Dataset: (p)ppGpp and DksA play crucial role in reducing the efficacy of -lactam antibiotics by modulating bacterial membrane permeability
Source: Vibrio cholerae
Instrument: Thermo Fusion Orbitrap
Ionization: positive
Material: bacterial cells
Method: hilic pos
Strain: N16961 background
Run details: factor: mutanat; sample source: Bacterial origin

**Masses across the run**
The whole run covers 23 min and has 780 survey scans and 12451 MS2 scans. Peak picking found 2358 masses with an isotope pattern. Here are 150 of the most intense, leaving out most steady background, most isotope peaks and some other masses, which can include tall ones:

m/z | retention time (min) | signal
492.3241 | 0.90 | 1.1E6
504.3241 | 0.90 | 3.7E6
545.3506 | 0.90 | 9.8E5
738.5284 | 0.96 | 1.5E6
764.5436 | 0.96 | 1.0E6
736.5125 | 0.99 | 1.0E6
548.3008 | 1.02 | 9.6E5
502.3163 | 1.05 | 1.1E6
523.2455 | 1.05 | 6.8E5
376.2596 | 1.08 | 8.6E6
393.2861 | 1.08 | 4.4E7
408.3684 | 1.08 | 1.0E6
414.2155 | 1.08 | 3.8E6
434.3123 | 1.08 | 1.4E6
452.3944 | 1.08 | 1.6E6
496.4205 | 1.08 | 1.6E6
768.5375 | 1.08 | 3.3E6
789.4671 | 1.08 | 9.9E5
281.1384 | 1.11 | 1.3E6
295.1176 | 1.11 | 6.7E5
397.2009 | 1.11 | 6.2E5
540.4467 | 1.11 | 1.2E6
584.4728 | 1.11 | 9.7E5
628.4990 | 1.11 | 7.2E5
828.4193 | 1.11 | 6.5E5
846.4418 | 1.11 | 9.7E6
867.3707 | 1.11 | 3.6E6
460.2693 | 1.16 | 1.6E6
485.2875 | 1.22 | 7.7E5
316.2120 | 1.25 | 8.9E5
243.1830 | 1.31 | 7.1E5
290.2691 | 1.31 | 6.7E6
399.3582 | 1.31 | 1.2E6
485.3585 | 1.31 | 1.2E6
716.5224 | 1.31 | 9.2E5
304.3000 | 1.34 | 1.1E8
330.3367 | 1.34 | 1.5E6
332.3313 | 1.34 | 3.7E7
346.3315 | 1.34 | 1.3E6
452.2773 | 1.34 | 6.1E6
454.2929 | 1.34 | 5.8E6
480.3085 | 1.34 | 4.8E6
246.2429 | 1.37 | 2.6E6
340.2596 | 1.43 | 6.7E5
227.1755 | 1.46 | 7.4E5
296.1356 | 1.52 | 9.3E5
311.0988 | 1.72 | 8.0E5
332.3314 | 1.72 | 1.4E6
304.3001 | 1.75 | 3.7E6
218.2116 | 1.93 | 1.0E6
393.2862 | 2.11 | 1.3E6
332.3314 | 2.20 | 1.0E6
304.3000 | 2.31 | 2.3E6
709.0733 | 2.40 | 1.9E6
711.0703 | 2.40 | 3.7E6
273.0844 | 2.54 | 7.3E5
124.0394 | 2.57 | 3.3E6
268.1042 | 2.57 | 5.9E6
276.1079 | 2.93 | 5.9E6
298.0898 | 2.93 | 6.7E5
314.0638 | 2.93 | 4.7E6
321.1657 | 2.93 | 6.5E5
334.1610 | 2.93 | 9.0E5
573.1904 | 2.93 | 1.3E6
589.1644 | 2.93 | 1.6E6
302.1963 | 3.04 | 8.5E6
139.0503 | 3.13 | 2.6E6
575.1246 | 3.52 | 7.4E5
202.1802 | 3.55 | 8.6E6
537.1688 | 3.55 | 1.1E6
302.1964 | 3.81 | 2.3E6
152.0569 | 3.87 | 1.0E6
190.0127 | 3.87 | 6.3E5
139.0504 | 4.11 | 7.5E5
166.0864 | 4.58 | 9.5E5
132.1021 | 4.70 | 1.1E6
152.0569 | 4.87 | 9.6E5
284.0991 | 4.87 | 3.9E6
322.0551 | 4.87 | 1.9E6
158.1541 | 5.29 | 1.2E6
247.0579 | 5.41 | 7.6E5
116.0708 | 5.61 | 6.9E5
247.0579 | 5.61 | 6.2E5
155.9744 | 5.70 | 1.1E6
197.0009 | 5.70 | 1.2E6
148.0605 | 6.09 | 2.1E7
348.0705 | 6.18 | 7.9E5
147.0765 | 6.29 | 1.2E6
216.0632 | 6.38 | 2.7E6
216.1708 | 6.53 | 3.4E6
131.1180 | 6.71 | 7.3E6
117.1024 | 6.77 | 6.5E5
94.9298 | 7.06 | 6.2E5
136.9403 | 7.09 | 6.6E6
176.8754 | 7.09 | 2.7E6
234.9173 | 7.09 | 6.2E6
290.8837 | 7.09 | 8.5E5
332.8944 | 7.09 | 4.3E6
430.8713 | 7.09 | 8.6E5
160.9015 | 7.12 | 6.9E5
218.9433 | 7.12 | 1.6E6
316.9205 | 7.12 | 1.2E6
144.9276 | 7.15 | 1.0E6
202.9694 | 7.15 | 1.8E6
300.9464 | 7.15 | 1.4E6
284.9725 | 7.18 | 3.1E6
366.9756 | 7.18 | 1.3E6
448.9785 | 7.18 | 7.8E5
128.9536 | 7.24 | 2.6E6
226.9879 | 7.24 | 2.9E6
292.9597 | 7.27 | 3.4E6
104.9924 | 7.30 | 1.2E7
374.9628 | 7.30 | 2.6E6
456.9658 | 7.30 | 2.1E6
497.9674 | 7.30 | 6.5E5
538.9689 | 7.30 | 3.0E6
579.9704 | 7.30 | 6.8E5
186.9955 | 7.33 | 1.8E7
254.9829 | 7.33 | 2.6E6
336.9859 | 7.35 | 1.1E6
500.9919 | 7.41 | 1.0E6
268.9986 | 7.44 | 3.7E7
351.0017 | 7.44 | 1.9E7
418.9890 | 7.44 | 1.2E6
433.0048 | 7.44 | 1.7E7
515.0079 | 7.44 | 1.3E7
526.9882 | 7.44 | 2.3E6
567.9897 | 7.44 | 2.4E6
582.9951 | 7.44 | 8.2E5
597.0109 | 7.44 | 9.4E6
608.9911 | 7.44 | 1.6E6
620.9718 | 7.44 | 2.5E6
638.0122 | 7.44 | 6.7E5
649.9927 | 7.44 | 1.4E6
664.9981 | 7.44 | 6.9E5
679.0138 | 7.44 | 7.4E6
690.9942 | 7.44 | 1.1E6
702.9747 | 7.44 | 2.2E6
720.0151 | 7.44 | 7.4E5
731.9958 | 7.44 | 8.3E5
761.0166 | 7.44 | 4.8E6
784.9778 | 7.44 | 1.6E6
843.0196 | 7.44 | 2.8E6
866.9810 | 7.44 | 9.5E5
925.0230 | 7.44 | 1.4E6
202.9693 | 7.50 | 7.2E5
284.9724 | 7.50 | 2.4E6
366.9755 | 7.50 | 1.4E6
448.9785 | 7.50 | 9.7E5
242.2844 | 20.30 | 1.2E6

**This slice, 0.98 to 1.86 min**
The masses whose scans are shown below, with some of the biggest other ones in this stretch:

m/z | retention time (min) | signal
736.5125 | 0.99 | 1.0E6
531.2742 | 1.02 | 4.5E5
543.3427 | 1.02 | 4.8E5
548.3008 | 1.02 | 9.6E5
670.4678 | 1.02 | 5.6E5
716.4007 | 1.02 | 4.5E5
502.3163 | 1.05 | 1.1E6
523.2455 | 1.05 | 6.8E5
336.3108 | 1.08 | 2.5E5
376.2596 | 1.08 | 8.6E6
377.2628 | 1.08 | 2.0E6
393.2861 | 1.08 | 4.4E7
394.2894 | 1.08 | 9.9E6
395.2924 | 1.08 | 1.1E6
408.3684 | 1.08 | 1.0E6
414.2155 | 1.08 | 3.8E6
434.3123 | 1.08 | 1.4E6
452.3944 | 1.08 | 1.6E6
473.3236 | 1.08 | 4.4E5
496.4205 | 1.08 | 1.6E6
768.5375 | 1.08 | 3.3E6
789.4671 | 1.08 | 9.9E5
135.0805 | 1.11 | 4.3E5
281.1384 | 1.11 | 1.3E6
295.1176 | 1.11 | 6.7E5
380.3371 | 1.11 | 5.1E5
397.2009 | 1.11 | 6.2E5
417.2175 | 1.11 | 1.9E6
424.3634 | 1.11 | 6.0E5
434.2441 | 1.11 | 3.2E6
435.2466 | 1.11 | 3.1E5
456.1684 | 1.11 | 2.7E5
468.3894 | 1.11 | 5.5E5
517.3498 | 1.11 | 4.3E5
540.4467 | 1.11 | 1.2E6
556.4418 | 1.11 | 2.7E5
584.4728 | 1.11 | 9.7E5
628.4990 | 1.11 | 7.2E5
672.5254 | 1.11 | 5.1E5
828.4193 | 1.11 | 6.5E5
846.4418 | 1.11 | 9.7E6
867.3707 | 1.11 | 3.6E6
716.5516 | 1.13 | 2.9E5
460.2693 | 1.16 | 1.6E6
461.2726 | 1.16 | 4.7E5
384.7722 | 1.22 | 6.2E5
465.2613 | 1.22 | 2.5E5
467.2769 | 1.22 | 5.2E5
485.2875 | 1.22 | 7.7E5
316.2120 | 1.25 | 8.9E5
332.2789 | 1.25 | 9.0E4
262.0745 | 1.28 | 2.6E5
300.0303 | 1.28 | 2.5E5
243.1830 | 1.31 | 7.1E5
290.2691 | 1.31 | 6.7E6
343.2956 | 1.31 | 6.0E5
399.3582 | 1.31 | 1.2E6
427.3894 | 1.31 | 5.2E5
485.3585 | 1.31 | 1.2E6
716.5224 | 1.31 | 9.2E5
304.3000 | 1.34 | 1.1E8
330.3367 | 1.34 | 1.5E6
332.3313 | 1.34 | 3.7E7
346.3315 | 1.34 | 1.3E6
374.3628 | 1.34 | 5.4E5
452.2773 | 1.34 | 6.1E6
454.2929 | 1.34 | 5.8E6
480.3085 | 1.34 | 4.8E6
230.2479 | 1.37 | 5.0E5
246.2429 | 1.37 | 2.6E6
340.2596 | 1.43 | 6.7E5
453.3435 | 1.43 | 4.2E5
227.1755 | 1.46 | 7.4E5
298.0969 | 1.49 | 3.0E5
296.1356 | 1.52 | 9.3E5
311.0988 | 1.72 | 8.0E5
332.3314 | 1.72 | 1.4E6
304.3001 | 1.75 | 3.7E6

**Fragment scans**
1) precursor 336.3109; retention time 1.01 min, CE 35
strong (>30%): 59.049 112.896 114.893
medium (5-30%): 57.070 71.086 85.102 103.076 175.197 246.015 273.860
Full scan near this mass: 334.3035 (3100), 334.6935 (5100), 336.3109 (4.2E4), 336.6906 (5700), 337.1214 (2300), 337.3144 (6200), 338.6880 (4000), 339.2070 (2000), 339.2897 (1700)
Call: Best ion formula, uncertain: C18H42NO4+. Much of the strong signal is not assigned to this ion.

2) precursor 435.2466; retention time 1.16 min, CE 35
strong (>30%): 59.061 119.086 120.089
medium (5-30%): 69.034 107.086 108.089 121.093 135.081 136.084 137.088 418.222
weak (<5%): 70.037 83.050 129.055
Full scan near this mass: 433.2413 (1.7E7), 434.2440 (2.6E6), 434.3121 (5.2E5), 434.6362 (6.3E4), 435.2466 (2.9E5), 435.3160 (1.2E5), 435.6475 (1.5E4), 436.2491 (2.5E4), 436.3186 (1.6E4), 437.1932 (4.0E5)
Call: No confident match or formula.

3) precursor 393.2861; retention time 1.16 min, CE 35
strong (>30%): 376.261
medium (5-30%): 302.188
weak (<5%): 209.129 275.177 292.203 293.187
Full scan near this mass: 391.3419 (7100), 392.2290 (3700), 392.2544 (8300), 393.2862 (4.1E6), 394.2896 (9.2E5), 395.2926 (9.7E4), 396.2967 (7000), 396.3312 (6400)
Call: Tentatively CC(C)(C)C(=O)Nc1cc(NC(=O)C(C)(C)C)cc(NC(=O)C(C)(C)C)c1 (C21H33N3O3, [M+NH4]+). Estimated probability 0.66.
Structure candidates for C21H33N3O3 [M+NH4]+, most likely first: CC(C)(C)C(=O)Nc1cc(NC(=O)C(C)(C)C)cc(NC(=O)C(C)(C)C)c1: 0.66; N-[3,5-bis(2-methylbutanoylamino)phenyl]-2-methylbutanamide, CCC(C)C(=O)Nc1cc(NC(=O)C(C)CC)cc(NC(=O)C(C)CC)c1: 0.05; none of these: 0.29
Peak assignments: 209.129 = C11H17N2O2+; 293.187 = C16H25N2O3+; 376.261 = C21H34N3O3+ (NH3 lost)

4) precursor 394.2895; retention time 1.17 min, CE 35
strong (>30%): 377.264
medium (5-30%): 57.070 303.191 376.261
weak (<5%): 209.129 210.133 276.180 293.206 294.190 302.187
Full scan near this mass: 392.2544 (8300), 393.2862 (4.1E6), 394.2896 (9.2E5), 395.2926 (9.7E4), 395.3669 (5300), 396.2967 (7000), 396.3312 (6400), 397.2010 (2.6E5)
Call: Best ion formula, uncertain: C21H37N4O3+. What was isolated is the M+1 isotope of that ion.

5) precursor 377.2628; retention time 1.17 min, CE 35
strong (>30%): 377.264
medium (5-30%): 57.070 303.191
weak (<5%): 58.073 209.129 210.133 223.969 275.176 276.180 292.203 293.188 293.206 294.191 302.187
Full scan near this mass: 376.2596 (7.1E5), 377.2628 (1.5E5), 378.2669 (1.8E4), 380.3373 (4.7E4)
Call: Composition C21H34N3O3+; not identified further. What was isolated is the M+1 isotope of that ion.

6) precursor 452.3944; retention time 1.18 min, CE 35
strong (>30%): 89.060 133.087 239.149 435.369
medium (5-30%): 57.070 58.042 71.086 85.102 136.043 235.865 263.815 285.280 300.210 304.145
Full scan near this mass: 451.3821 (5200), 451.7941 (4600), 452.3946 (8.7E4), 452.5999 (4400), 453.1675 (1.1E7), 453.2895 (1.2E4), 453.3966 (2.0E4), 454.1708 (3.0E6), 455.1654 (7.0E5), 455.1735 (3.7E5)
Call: Tentatively CCCCCCCCCCCCCCOCCOCCOCCOCCOCCO or a related isomer (C24H50O6, [M+NH4]+). Estimated probability 0.52. Class: Organooxygen compounds.
Peak assignments: 57.070 = C4H9+; 71.086 = C5H11+; 85.102 = C6H13+; 239.149 = C10H23O6+; 435.369 = C24H51O6+ (NH3 lost)

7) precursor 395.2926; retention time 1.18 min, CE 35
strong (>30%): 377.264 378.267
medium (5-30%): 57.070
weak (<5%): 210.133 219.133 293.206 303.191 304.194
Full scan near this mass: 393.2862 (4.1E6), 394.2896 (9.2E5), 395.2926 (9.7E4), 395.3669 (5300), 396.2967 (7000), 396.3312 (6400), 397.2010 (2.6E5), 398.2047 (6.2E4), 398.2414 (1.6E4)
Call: Neutral losses: NH3 to 378.267.

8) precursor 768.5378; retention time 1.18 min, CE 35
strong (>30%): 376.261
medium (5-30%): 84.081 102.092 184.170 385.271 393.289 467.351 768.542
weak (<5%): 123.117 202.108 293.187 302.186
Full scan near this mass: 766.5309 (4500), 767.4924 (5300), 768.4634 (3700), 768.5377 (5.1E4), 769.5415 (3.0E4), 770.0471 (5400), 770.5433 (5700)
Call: Elutes with scan 3, and together they fit one molecule, C21H33N3O3, as [M+NH4]+ there and [2M+NH4]+ here. So this ion is probably C42H70N7O6+.
Peak assignments: 84.081 = C5H10N+; 102.092 = C5H12NO+; 184.170 = C11H22NO+; 202.108 = C9H16NO4+; 376.261 = C21H34N3O3+; 393.289 = C21H37N4O3+; 768.542 = precursor

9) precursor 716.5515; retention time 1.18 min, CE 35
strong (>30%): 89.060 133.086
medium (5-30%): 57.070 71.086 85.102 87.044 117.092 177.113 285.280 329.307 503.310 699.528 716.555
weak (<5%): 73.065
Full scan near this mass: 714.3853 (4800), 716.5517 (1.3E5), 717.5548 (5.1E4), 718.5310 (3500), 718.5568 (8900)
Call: Tentatively CCCCCCCCCCCCCCOCCOCCOCCOCCOCCOCCOCCOCCOCCOCCOCCO or a related isomer (C36H74O12, [M+NH4]+). Estimated probability 0.55.
Peak assignments: 57.070 = C4H9+; 71.086 = C5H11+; 73.065 = C4H9O+; 85.102 = C6H13+; 87.044 = C4H7O2+; 89.060 = C4H9O2+; 117.092 = C6H13O2+; 133.086 = C6H13O3+; 177.113 = C8H17O4+; 285.280 = C18H37O2+; 329.307 = C20H41O3+; 503.310 = C22H47O12+; 699.528 = C36H75O12+ (NH3 lost); 716.555 = precursor

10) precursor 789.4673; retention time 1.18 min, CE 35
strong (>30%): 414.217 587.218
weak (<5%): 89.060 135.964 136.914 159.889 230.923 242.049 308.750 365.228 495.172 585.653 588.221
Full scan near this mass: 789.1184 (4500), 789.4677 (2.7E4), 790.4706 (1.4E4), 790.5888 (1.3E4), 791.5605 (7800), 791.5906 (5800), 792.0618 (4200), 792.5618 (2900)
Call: Comes out with scan 3, and the two masses fit one molecule, C21H33N3O3, as [M+NH4]+ there and [2M+K]+ here. So this ion is probably C42H66KN6O6+.

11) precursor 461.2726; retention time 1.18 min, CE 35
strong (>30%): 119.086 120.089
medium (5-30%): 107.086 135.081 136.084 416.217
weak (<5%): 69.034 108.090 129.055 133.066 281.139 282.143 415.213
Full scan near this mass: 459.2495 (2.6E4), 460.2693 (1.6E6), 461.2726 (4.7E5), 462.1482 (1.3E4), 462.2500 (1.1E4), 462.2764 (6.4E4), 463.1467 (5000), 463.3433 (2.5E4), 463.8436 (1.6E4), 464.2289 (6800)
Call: Best ion formula, uncertain: C19H37N6O7+. This spectrum alone may not be enough to confirm it. Estimated probability 0.67.
Structure candidates for C19H33N5O7 [M+NH4]+, most likely first: CC(=O)NC(C)C(=O)NC(C)C(=O)NC(C)C(=O)NC(C(=O)NC(C)C(=O)O)C(C)C (in silico): 0.10; none of these: 0.90
Peak assignments: 69.034 = C4H5O+; 107.086 = C8H11+; 119.086 = C9H11+; 135.081 = C9H11O+; 416.217 = C17H30N5O7+ (C2H7N lost)

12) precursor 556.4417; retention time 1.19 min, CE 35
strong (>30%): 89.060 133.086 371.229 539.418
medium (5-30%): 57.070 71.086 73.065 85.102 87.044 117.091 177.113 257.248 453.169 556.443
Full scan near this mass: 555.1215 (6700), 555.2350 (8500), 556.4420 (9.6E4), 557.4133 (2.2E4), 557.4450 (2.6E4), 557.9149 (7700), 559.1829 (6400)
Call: Tentatively Octaethylene glycol monododecyl ether, CCCCCCCCCCCCOCCOCCOCCOCCOCCOCCOCCOCCO or a related isomer (C28H58O9, [M+NH4]+). Estimated probability 0.64. Class: Organooxygen compounds.
Peak assignments: 57.070 = C4H9+; 71.086 = C5H11+; 73.065 = C4H9O+; 85.102 = C6H13+; 87.044 = C4H7O2+; 89.060 = C4H9O2+; 117.091 = C6H13O2+; 133.086 = C6H13O3+; 177.113 = C8H17O4+; 257.248 = C16H33O2+; 371.229 = C16H35O9+; 539.418 = C28H59O9+ (NH3 lost); 556.443 = precursor

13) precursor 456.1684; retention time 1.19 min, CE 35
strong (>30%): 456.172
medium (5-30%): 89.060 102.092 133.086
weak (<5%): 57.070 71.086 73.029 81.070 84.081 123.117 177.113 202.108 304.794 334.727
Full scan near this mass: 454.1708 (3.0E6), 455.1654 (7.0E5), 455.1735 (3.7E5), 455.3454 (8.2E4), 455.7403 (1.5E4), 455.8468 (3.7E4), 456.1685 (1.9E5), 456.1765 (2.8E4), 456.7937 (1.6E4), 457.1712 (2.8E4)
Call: Unknown.

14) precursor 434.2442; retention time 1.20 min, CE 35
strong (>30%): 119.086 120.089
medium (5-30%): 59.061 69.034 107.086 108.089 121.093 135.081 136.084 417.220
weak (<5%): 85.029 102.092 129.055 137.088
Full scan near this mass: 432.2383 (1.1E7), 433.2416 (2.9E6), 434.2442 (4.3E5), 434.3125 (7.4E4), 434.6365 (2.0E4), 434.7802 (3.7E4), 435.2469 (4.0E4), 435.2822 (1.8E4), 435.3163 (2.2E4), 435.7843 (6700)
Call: Ranked ion formulas (unconfirmed): C26H32N3O3+, score 0.86. The first would be C26H31N3O3 as [M+H]+. Assuming C26H32N3O3+: peaks explained: 417.220 C26H29N2O3+, 135.081 C9H11O+, 119.086 C9H11+, 107.086 C8H11+, 69.034 C4H5O+, 59.061 C2H7N2+.

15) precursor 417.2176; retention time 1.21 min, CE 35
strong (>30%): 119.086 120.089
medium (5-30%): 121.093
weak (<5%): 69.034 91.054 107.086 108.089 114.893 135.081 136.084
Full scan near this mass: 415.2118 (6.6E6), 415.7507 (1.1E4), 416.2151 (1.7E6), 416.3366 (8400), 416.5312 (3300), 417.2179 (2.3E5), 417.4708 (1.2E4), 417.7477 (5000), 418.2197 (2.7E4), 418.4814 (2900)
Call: Ranked ion formulas (unconfirmed): C26H29N2O3+, score 0.71. The first would be C26H28N2O3 as [M+H]+. Assuming C26H29N2O3+: fragments: 135.081 C9H11O+, 119.086 C9H11+.

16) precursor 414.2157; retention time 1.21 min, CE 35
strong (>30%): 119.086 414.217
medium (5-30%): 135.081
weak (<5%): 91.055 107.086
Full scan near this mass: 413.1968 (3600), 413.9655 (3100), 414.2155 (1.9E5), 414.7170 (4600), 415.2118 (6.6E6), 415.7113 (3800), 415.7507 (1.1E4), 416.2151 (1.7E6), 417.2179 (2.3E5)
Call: Comes out with scan 3, and together they fit one molecule, C21H33N3O3, as [M+NH4]+ there and [M+K]+ here. Tentatively CC(C)(C)C(=O)Nc1cc(NC(=O)C(C)(C)C)cc(NC(=O)C(C)(C)C)c1 (C21H33N3O3, [M+K]+). This ion alone may not settle the call. Estimated probability 0.61.
Peak assignments: 119.086 = C9H11+; 135.081 = C9H11O+; 414.217 = precursor

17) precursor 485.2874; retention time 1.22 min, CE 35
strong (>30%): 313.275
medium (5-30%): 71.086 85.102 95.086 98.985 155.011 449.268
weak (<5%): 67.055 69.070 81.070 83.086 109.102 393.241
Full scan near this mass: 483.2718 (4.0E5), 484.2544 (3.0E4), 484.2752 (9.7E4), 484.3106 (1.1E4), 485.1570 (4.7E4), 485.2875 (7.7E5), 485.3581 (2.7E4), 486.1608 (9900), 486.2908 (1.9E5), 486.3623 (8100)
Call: C22H45O9P, [M+H]+: LPG 16:0 or an isomer (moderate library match).
Peak assignments: 109.102 = C8H13+; 155.011 = C3H8O5P+; 313.275 = C19H37O3+; 393.241 = C19H38O6P+ (C3H8O3 lost); 449.268 = C22H42O7P+ (2 H2O lost)

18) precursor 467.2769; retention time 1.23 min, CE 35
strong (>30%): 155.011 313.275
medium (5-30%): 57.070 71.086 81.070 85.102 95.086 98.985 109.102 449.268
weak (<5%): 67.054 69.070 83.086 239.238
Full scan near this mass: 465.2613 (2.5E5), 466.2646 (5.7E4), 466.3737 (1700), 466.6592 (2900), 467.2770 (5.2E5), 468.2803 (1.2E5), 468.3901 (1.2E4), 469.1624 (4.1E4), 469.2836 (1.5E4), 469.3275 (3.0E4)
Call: Elutes with scan 17, and together they fit one molecule, C22H45O9P, as [M+H]+ there and [M+H-H2O]+ here. The ion is then C22H44O8P+.
Peak assignments: 57.070 = C4H9+; 71.086 = C5H11+; 81.070 = C6H9+; 85.102 = C6H13+; 95.086 = C7H11+; 98.985 = H4O4P+; 109.102 = C8H13+; 155.011 = C3H8O5P+; 313.275 = C19H37O3+; 449.268 = C22H42O7P+ (H2O lost)

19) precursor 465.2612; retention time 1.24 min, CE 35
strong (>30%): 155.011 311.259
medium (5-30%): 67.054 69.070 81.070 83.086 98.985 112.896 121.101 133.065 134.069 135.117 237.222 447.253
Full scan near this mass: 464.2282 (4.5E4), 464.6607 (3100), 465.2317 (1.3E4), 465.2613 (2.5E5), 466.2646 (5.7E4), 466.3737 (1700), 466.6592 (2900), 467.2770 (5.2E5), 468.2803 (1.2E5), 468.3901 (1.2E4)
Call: Probably LPG 16:1, C22H43O9P, as [M+H-H2O]+. This ion alone may not settle the call. Estimated probability 0.85.
Peak assignments: 67.054 = C5H7+; 69.070 = C5H9+; 81.070 = C6H9+; 83.086 = C6H11+; 98.985 = H4O4P+; 121.101 = C9H13+; 133.065 = C9H9O+; 135.117 = C10H15+; 155.011 = C3H8O5P+; 237.222 = C16H29O+; 311.259 = C19H35O3+; 447.253 = C22H40O7P+ (H2O lost)

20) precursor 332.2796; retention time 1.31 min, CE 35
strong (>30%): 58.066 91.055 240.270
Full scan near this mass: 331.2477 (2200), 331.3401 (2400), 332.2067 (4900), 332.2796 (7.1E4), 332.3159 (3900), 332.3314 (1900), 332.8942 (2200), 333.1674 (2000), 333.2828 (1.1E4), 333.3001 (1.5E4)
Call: Composition C18H38NO4+; not identified further. Estimated probability 0.99.
Peak assignments: 91.055 = C7H7+; 240.270 = C16H34N+ (C2H4O4 lost)

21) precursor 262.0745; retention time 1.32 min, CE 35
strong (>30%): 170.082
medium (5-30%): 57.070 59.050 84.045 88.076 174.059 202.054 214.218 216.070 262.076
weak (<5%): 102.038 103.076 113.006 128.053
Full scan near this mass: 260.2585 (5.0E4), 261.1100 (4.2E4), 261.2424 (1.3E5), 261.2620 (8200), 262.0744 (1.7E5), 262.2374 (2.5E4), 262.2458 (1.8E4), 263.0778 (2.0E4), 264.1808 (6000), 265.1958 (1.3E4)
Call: Composition C10H16NO5S+; not identified further. Estimated probability 0.95.
Peak assignments: 57.070 = C4H9+; 59.050 = C3H7O+; 84.045 = C4H6NO+; 88.076 = C4H10NO+; 102.038 = C4H8NS+; 103.076 = C5H11O2+; 113.006 = C5H5OS+; 128.053 = C6H10NS+; 170.082 = C8H12NO3+ (C2H4O2S lost); 174.059 = C7H12NO2S+ (C3H4O3 lost); 202.054 = C8H12NO3S+ (C2H4O2 lost); 216.070 = C9H14NO3S+ (CH2O2 lost); 262.076 = precursor

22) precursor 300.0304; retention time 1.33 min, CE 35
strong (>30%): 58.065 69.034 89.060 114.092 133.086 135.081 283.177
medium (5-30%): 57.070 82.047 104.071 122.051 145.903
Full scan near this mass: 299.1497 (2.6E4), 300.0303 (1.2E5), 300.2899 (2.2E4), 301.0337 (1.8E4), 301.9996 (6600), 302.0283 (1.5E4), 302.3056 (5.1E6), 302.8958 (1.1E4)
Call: Composition C10H15KNO5S+; not identified further. This ion alone may not settle the call. Estimated probability 0.93.
Peak assignments: 57.070 = C4H9+; 58.065 = C3H8N+; 69.034 = C4H5O+; 89.060 = C4H9O2+; 104.071 = C4H10NO2+; 114.092 = C6H12NO+; 133.086 = C6H13O3+; 135.081 = C9H11O+

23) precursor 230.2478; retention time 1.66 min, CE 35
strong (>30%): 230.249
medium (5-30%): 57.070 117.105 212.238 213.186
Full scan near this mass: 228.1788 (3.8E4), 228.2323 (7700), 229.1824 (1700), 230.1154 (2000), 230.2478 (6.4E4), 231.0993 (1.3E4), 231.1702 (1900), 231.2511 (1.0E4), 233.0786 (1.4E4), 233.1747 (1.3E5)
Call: Composition C14H32NO+; not identified further. Estimated probability 0.98.
Structure candidates for C14H31NO [M+H]+, most likely first: 12-(dimethylamino)dodecan-6-ol, CCCCCC(O)CCCCCCN(C)C: 0.15; none of these: 0.85
Peak assignments: 57.070 = C4H9+; 212.238 = C14H30N+ (H2O lost); 230.249 = precursor

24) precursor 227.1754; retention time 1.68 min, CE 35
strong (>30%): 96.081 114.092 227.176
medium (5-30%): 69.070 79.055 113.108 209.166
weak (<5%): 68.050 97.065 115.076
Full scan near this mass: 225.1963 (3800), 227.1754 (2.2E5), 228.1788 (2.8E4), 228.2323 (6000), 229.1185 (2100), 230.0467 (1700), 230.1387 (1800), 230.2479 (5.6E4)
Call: Composition C12H23N2O2+; not identified further. Estimated probability 0.99.
Peak assignments: 68.050 = C4H6N+; 69.070 = C5H9+; 79.055 = C6H7+; 96.081 = C6H10N+; 97.065 = C6H9O+; 113.108 = C6H13N2+; 114.092 = C6H12NO+; 115.076 = C6H11O2+; 209.166 = C12H21N2O+ (H2O lost); 227.176 = precursor

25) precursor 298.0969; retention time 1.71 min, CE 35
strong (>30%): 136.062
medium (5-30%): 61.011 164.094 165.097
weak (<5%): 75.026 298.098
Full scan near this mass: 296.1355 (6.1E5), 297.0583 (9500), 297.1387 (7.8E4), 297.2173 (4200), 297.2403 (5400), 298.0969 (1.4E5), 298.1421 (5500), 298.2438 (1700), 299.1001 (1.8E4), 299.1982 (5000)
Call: [M+H]+ of 5'-methylthioadenosine (C11H15N5O3S); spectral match. CSCC1OC(n2cnc3c(N)ncnc32)C(O)C1O.
Peak assignments: 61.011 = C2H5S+; 75.026 = C3H7S+; 136.062 = C5H6N5+ protonated adenine; 298.098 = precursor

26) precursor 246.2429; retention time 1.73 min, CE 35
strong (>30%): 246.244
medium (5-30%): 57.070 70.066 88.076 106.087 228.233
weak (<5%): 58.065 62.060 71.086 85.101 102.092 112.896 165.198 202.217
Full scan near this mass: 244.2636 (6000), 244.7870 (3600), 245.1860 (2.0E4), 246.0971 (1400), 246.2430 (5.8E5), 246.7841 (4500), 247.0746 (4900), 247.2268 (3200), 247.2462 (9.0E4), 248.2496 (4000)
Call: Composition C14H32NO2+; not identified further. Estimated probability 1.00.
Peak assignments: 57.070 = C4H9+; 71.086 = C5H11+; 85.101 = C6H13+; 202.217 = C12H28NO+ (C2H4O lost); 228.233 = C14H30NO+ (H2O lost); 246.244 = precursor

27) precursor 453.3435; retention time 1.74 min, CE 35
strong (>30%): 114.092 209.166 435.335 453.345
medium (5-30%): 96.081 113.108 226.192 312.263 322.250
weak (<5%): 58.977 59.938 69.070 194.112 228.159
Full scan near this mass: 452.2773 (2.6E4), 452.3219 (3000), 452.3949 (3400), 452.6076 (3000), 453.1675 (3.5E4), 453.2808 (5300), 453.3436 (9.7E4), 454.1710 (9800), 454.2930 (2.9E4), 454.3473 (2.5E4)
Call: Composition C24H45N4O4+; not identified further. Estimated probability 0.99. Class: Lactams.
Peak assignments: 69.070 = C5H9+; 96.081 = C6H10N+; 113.108 = C6H13N2+; 114.092 = C6H12NO+; 209.166 = C12H21N2O+; 226.192 = C12H24N3O+; 322.250 = C18H32N3O2+; 435.335 = C24H43N4O3+ (H2O lost); 453.345 = precursor

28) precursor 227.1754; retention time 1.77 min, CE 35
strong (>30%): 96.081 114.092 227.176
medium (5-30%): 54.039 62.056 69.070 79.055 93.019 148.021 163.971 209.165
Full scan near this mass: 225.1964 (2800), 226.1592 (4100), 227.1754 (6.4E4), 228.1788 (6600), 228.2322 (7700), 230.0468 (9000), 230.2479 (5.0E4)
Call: Composition C12H23N2O2+; not identified further. Estimated probability 0.99.
Peak assignments: 69.070 = C5H9+; 79.055 = C6H7+; 96.081 = C6H10N+; 114.092 = C6H12NO+; 209.165 = C12H21N2O+ (H2O lost); 227.176 = precursor

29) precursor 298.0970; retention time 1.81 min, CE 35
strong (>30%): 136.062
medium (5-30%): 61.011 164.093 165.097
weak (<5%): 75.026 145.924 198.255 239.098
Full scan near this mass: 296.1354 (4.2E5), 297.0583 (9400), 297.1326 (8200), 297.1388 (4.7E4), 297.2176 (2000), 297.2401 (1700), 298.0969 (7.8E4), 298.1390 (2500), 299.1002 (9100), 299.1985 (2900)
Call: [M+H]+ of C11H15N5O3S: 5'-methylthioadenosine, CSCC1OC(n2cnc3c(N)ncnc32)C(O)C1O. Estimated probability 0.93.
Structure candidates for C11H15N5O3S [M+H]+, most likely first: 5'-methylthioadenosine, CSCC1OC(n2cnc3c(N)ncnc32)C(O)C1O: 0.93; none of these: 0.07
Peak assignments: 61.011 = C2H5S+; 136.062 = C5H6N5+ protonated adenine; 164.093 = C7H10N5+

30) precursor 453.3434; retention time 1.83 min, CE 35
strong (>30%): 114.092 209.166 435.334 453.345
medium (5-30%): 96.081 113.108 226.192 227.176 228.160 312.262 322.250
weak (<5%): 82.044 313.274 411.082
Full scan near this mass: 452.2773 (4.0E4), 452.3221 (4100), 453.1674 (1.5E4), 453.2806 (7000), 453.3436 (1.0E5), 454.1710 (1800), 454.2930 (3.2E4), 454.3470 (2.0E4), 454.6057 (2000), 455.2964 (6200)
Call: Composition C24H45N4O4+; not identified further. Estimated probability 0.99.
Peak assignments: 96.081 = C6H10N+; 113.108 = C6H13N2+; 114.092 = C6H12NO+; 209.166 = C12H21N2O+; 226.192 = C12H24N3O+; 227.176 = C12H23N2O2+; 228.160 = C12H22NO3+; 313.274 = C19H37O3+; 322.250 = C18H32N3O2+; 435.334 = C24H43N4O3+ (H2O lost); 453.345 = precursor

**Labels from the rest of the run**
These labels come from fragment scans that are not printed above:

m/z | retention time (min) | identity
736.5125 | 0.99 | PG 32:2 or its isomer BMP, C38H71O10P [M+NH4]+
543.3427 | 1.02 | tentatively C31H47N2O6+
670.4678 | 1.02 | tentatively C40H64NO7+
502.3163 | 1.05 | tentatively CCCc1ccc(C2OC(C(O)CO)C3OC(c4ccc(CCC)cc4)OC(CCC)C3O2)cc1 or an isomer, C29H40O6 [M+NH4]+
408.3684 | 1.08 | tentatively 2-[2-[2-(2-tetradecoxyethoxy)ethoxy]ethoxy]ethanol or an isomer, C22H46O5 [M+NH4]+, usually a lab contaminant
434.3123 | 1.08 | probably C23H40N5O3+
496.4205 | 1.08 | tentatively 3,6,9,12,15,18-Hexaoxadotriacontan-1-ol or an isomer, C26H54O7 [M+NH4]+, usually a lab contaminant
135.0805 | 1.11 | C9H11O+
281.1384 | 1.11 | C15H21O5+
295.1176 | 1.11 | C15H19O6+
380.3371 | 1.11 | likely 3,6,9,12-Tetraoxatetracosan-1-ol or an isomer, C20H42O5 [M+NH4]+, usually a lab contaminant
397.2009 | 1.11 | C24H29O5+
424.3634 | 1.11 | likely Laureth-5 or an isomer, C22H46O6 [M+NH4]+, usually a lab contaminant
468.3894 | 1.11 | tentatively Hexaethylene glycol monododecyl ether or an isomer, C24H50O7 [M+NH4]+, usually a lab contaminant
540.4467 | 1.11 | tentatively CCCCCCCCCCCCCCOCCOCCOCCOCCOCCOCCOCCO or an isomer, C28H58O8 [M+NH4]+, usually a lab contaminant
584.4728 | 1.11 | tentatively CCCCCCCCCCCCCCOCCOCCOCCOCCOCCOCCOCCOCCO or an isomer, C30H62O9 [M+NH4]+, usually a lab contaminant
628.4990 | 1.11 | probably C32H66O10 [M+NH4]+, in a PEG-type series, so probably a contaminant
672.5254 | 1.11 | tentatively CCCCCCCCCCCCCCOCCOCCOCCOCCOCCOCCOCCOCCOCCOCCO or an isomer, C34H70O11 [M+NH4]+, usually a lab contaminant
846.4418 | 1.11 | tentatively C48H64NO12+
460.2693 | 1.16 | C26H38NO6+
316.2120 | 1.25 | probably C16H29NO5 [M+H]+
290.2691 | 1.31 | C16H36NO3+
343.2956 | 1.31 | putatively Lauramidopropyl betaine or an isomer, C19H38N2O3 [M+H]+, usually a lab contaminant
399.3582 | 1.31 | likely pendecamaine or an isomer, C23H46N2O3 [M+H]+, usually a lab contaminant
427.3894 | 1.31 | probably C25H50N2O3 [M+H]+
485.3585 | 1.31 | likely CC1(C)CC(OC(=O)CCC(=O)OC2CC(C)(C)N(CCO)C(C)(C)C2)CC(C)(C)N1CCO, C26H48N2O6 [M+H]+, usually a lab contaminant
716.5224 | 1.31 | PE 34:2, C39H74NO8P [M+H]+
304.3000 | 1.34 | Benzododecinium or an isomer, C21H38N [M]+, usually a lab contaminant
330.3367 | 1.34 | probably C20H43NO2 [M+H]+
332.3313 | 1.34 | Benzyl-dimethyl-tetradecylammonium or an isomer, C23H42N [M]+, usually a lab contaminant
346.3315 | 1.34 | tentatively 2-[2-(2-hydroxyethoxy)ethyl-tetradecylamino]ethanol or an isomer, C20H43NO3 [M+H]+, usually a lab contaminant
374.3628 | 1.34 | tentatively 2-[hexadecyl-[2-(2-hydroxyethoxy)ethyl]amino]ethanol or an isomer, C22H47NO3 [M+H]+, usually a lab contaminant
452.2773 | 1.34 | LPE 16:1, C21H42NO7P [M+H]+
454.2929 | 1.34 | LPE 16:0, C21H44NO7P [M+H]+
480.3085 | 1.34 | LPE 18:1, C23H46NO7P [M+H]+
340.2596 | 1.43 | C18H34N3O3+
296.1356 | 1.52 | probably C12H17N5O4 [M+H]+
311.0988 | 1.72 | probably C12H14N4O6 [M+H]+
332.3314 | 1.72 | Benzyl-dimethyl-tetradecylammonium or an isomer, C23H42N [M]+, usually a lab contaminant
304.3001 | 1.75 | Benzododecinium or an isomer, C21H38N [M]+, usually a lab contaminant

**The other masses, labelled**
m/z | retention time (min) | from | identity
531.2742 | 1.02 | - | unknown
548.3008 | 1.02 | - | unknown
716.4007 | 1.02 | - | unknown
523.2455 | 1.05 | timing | probably [M+K]+ of the molecule that gives 502.3163 (C29H40O6)
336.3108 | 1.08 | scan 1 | tentatively C18H42NO4+ (the spectrum may be mixed), in a PEG-type series, so probably a contaminant
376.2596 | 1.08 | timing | probably [M+H]+ of the molecule that gives 393.2861 (C21H33N3O3), usually a lab contaminant
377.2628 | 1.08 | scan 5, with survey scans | probably an isotope peak of 376.2596
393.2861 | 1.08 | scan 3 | tentatively CC(C)(C)C(=O)Nc1cc(NC(=O)C(C)(C)C)cc(NC(=O)C(C)(C)C)c1, C21H33N3O3 [M+NH4]+, usually a lab contaminant
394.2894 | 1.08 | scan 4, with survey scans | probably an isotope peak of 393.2861
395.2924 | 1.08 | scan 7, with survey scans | probably an isotope peak of 393.2861
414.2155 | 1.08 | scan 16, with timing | probably [M+K]+ of the molecule that gives 393.2861 (C21H33N3O3), usually a lab contaminant
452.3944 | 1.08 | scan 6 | tentatively CCCCCCCCCCCCCCOCCOCCOCCOCCOCCO or an isomer, C24H50O6 [M+NH4]+, usually a lab contaminant
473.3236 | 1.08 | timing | probably [M+K]+ of the molecule that gives 452.3944 (tentatively CCCCCCCCCCCCCCOCCOCCOCCOCCOCCO or an isomer), usually a lab contaminant
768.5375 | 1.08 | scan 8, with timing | probably [2M+NH4]+ of the molecule that gives 393.2861 (C21H33N3O3), usually a lab contaminant
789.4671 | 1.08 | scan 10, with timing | probably [2M+K]+ of the molecule that gives 393.2861 (C21H33N3O3), usually a lab contaminant
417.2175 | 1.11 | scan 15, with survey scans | probably an isotope peak of 415.2118
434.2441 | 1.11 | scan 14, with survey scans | probably an isotope peak of 432.2381
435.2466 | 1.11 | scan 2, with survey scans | probably an isotope peak of 432.2381
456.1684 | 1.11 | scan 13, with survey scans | probably an isotope peak of 453.1674
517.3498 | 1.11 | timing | probably [M+K]+ of the molecule that gives 496.4205 (tentatively 3,6,9,12,15,18-Hexaoxadotriacontan-1-ol or an isomer), usually a lab contaminant
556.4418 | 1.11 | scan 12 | tentatively Octaethylene glycol monododecyl ether or an isomer, C28H58O9 [M+NH4]+, usually a lab contaminant
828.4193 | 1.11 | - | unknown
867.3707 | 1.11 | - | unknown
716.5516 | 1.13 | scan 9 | tentatively CCCCCCCCCCCCCCOCCOCCOCCOCCOCCOCCOCCOCCOCCOCCOCCO or an isomer, C36H74O12 [M+NH4]+, usually a lab contaminant
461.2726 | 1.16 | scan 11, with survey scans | probably an isotope peak of 460.2693, and not the ion that its scan alone suggests
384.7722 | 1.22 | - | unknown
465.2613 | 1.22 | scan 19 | likely LPG 16:1, C22H43O9P [M+H-H2O]+
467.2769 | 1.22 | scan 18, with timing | probably [M+H-H2O]+ of the molecule that gives 485.2875 (tentatively LPG 16:0 or an isomer)
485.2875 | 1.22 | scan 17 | tentatively LPG 16:0 or an isomer, C22H45O9P [M+H]+
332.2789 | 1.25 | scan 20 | C18H38NO4+
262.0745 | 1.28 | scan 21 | C10H16NO5S+
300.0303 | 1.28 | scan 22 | probably C10H15KNO5S+
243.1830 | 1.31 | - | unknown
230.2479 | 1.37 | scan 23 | C14H32NO+
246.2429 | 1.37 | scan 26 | C14H32NO2+
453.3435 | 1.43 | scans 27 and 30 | C24H45N4O4+
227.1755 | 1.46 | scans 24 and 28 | C12H23N2O2+
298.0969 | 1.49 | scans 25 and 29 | putatively 5'-methylthioadenosine, C11H15N5O3S [M+H]+

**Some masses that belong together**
- At 1.05 min, 2 masses probably come from one molecule, tentatively CCCc1ccc(C2OC(C(O)CO)C3OC(c4ccc(CCC)cc4)OC(CCC)C3O2)cc1 or an isomer (C29H40O6): 502.3163 [M+NH4]+ and 523.2455 [M+K]+.
- At 1.08 min, 5 masses probably come from one molecule, tentatively CC(C)(C)C(=O)Nc1cc(NC(=O)C(C)(C)C)cc(NC(=O)C(C)(C)C)c1 (C21H33N3O3), usually a lab contaminant: 393.2861 [M+NH4]+, 376.2596 [M+H]+, 414.2155 [M+K]+, 768.5375 [2M+NH4]+ and 789.4671 [2M+K]+.
- At 1.08 min, 2 masses probably come from one molecule, tentatively CCCCCCCCCCCCCCOCCOCCOCCOCCOCCO or an isomer (C24H50O6), usually a lab contaminant: 452.3944 [M+NH4]+ and 473.3236 [M+K]+.
- At 1.08 min, 2 masses probably come from one molecule, tentatively 3,6,9,12,15,18-Hexaoxadotriacontan-1-ol or an isomer (C26H54O7), usually a lab contaminant: 496.4205 [M+NH4]+ and 517.3498 [M+K]+.
- At 1.22 min, 2 masses probably come from one molecule, tentatively LPG 16:0 or an isomer (C22H45O9P): 485.2875 [M+H]+ and 467.2769 [M+H-H2O]+.